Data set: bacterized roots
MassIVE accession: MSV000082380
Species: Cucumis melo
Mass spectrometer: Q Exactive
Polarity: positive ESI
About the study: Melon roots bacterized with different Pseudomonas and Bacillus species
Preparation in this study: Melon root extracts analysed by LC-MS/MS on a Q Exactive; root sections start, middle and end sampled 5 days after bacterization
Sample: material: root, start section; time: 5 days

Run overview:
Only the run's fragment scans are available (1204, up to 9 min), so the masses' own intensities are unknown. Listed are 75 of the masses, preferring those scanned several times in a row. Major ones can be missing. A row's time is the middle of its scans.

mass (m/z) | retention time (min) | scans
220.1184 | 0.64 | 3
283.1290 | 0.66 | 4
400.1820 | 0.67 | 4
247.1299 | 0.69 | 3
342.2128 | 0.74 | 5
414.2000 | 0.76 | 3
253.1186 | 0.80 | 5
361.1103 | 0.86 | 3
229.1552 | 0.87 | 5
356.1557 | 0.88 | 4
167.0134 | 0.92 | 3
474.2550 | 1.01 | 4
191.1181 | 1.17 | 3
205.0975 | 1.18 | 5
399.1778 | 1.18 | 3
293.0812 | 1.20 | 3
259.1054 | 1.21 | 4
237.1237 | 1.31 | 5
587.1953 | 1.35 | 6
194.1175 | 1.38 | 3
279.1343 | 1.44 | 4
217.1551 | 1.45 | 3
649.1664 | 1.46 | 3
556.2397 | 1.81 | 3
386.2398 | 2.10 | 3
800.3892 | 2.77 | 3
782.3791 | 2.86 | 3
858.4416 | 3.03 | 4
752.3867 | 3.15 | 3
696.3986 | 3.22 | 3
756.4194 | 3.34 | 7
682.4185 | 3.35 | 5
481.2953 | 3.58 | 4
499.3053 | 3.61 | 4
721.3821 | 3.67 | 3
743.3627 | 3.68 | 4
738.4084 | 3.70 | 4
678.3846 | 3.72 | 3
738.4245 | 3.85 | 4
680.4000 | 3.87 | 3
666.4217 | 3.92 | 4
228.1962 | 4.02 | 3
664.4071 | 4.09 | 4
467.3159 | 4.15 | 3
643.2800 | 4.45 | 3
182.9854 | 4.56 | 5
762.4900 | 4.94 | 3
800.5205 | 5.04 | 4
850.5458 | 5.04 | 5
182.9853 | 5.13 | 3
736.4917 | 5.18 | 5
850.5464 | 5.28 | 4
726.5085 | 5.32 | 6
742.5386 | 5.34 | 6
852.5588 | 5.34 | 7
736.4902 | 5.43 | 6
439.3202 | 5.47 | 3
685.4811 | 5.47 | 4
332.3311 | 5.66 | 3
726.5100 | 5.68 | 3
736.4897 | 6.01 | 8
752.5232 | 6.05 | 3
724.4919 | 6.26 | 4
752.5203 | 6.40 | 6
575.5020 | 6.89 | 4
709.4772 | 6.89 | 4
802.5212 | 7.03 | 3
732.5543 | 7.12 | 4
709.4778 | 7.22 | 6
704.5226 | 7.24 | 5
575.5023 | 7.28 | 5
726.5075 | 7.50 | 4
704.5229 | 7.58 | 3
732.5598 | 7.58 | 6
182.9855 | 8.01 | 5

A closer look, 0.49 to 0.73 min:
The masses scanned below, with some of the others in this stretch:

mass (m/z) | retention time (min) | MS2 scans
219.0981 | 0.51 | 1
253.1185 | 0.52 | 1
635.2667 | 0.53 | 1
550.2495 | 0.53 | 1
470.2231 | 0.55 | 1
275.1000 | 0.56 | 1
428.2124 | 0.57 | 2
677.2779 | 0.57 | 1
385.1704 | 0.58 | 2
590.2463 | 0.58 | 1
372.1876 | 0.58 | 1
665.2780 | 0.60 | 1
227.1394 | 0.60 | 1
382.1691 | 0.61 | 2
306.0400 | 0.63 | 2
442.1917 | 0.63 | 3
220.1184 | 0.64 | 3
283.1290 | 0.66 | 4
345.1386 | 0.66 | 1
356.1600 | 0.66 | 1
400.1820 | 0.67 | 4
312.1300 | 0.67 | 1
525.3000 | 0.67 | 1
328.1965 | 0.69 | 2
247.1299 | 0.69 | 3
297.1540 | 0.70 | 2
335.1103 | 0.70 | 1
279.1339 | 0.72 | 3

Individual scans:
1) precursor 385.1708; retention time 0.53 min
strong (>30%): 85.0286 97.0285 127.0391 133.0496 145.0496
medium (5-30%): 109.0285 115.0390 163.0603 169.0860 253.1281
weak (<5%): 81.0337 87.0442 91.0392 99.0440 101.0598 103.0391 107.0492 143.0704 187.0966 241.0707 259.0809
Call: Likely formula C15H28O11 ([M+H]+, ion C15H29O11+).
Peak formulas, by exact mass:
81.0337 = C5H5O+
85.0286 = C4H5O2+
91.0392 = C3H7O3+
97.0285 = C5H5O2+
99.0440 = C5H7O2+
101.0598 = C5H9O2+
109.0285 = C6H5O2+
115.0390 = C5H7O3+
127.0391 = C6H7O3+
133.0496 = C5H9O4+
145.0496 = C6H9O4+
163.0603 = C6H11O5+
169.0860 = C9H13O3+
187.0966 = C9H15O4+ loss of C6H14O7
253.1281 = C10H21O7+ loss of C5H8O4

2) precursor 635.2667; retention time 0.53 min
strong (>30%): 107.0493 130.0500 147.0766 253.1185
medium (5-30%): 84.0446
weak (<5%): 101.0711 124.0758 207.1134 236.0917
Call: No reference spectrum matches. Ranked ion formulas (unconfirmed): C27H43N2O15+ 0.45. Small ions: 147.0766 C5H11N2O3+, 130.0500 C5H8NO3+, 107.0493 C7H7O+, 84.0446 C4H6NO+.

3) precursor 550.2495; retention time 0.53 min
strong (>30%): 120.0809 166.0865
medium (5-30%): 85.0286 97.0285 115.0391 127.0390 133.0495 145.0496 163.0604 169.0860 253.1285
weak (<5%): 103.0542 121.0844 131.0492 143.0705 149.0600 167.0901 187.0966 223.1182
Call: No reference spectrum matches. Ranked ion formulas (unconfirmed): C24H40NO13+ 0.90. If right, neutral C24H36O13, [M+NH4]+. Assuming C24H40NO13+: fragment formulas: 253.1285 C10H21O7+, 187.0966 C9H15O4+, 169.0860 C9H13O3+, 166.0865 C9H12NO2+, 163.0604 C6H11O5+, 145.0496 C6H9O4+, 133.0495 C5H9O4+, 127.0390 C6H7O3+, 115.0391 C5H7O3+, 97.0285 C5H5O2+, 85.0286 C4H5O2+.

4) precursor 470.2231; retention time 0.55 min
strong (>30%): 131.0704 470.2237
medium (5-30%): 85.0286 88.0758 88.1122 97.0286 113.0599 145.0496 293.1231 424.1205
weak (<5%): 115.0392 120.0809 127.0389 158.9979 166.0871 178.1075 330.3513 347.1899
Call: Likely formula C19H32O12 ([M+NH4]+, ion C19H36NO12+).
Peak formulas, by exact mass:
85.0286 = C4H5O2+
97.0286 = C5H5O2+
113.0599 = C6H9O2+
131.0704 = C6H11O3+
145.0496 = C6H9O4+
293.1231 = C12H21O8+ loss of C7H15NO4
470.2237 = precursor

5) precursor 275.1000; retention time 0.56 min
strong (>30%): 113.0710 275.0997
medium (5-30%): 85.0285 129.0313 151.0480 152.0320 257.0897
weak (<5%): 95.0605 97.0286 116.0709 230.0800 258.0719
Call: Tentative composition C12H16N2NaO4+.
Chance of each structure for C12H16N2O4 [M+Na]+:
NC(CCC(=O)NCc1ccccc1O)C(=O)O 21%
NC(CCC(=O)NCc1ccc(O)cc1)C(=O)O 10%
something else 69%
Peak formulas, by exact mass:
85.0285 = C4H5O2+ loss of C8H11N2NaO2
113.0710 = C5H9N2O+ loss of C7H7NaO3
129.0313 = C7H6NaO+ loss of C5H10N2O3
151.0480 = C5H8N2NaO2+ loss of C7H8O2
152.0320 = C5H7NNaO3+ loss of C7H9NO
230.0800 = C11H13NNaO3+ loss of CH3NO
257.0897 = C12H14N2NaO3+ loss of H2O
275.0997 = precursor

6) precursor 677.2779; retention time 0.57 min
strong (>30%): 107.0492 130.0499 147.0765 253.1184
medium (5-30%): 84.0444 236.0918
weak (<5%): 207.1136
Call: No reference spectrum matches. Ranked ion formulas (unconfirmed): C29H45N2O16+ 0.53. Assuming C29H45N2O16+: assigned ions: 253.1184 C12H17N2O4+, 236.0918 C12H14NO4+, 207.1136 C11H15N2O2+, 147.0765 C5H11N2O3+, 130.0499 C5H8NO3+, 107.0492 C7H7O+, 84.0444 C4H6NO+.

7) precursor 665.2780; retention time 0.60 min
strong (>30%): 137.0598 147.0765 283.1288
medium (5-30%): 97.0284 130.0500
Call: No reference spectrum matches. Ranked ion formulas (unconfirmed): C28H45N2O16+ 0.53. Assuming C28H45N2O16+: assigned product ions: 283.1288 C13H19N2O5+, 147.0765 C5H11N2O3+, 137.0598 C8H9O2+, 130.0500 C5H8NO3+, 97.0284 C5H5O2+.

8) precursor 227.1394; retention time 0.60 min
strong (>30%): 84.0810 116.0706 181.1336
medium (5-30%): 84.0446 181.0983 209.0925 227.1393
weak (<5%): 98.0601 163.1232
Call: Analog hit: gamma-L-Glutamyl-L-pipecolic acid | NC(CCC(=O)N1CCCCC1C(=O)O)C(=O)O | [M+H]+ | delta -31.9898 | -O2. Likely C11H18N2O3, observed as [M+H]+. The scaffold is a hypothesis.
Peak formulas, by exact mass:
84.0446 = C4H6NO+ loss of C7H13NO2
84.0810 = C5H10N+ loss of C6H9NO3
98.0601 = C5H8NO+ loss of C6H11NO2
116.0706 = C5H10NO2+ loss of C6H9NO
163.1232 = C10H15N2+ loss of CH2O2 + H2O
181.1336 = C10H17N2O+ loss of CH2O2
227.1393 = precursor

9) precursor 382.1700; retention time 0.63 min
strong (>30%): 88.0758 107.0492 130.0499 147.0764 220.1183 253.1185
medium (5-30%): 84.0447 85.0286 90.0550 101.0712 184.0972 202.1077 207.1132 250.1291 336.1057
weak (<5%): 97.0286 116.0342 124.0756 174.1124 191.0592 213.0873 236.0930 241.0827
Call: Tentative composition C15H28NO10+. Another ion of the same compound would help confirm this.
Peak formulas, by exact mass:
84.0447 = C4H6NO+
85.0286 = C4H5O2+
88.0758 = C4H10NO+
90.0550 = C3H8NO2+
107.0492 = C7H7O+
130.0499 = C5H8NO3+
184.0972 = C9H14NO3+ loss of C6H14O7
202.1077 = C9H16NO4+ loss of C6H12O6
220.1183 = C9H18NO5+ loss of C6H10O5
250.1291 = C10H20NO6+ loss of C5H8O4
336.1057 = C13H20O10+•

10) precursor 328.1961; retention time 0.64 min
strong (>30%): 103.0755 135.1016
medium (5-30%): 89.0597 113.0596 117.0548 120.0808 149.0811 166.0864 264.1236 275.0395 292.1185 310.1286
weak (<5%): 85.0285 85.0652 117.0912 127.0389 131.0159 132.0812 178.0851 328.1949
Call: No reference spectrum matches. Ranked ion formulas (unconfirmed): C13H30NO8+ 0.48. Small ions: 149.0811 C6H13O4+, 135.1016 C6H15O3+, 120.0808 C8H10N+, 117.0548 C5H9O3+, 113.0596 C6H9O2+, 103.0755 C5H11O2+, 89.0597 C4H9O2+.

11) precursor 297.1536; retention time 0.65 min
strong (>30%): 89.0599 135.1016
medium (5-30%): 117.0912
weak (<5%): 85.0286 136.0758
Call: Tentative composition C12H25O8+.
Peak formulas, by exact mass:
85.0286 = C4H5O2+
89.0599 = C4H9O2+
117.0912 = C6H13O2+ loss of C6H12O6
135.1016 = C6H15O3+ loss of C6H10O5

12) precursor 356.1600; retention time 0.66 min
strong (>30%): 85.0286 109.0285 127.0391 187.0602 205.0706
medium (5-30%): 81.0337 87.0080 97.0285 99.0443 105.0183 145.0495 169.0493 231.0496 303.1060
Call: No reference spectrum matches. Formula: undetermined. Small ions: 127.0391 C6H7O3+, 109.0285 C6H5O2+, 105.0183 C3H5O4+, 99.0443 C5H7O2+, 97.0285 C5H5O2+, 87.0080 C3H3O3+, 85.0286 C4H5O2+, 81.0337 C5H5O+.

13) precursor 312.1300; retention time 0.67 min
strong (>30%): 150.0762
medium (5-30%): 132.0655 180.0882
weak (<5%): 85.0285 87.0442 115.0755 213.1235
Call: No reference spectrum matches. Ranked ion formulas (unconfirmed): C11H22NO9+ 0.11. Losses from the precursor: C5H8O4 to 180.0882, C6H10O5 to 150.0762, C6H12O6 to 132.0655. Small ions: 150.0762 C5H12NO4+, 132.0655 C5H10NO3+.

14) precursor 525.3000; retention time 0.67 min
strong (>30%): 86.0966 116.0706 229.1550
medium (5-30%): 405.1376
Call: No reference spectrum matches. Ranked ion formulas (unconfirmed): C27H45N2O6S+ 0.66. Assuming C27H45N2O6S+: fragment formulas: 229.1550 C11H21N2O3+, 116.0706 C5H10NO2+, 86.0966 C5H12N+.

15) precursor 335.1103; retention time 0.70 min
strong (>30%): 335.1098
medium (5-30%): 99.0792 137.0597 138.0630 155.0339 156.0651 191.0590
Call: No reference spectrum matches. Formula: undetermined.

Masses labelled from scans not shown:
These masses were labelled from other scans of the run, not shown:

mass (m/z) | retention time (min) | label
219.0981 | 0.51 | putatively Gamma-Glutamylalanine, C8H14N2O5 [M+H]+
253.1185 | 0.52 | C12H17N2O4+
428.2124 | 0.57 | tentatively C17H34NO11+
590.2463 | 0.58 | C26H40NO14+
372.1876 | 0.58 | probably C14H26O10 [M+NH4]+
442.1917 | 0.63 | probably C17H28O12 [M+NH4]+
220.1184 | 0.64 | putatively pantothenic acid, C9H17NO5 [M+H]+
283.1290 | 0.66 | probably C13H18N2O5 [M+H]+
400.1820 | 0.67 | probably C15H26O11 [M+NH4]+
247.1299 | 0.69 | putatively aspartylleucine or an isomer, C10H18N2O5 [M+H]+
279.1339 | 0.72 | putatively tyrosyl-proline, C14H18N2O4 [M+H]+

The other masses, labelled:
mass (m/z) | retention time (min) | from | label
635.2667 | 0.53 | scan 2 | not assigned
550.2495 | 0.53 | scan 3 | not assigned
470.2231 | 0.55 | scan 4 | probably C19H32O12 [M+NH4]+
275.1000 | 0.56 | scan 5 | tentatively C12H16N2NaO4+
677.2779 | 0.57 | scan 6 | not assigned
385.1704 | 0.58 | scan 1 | probably C15H28O11 [M+H]+
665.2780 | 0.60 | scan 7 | not assigned
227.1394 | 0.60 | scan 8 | probably C11H18N2O3 [M+H]+
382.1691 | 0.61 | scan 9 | tentatively C15H28NO10+
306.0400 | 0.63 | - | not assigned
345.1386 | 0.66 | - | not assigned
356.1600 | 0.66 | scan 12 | not assigned
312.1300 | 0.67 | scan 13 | not assigned
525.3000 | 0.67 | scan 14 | not assigned
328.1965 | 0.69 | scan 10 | not assigned
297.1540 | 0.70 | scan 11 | tentatively C12H25O8+
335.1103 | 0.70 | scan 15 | not assigned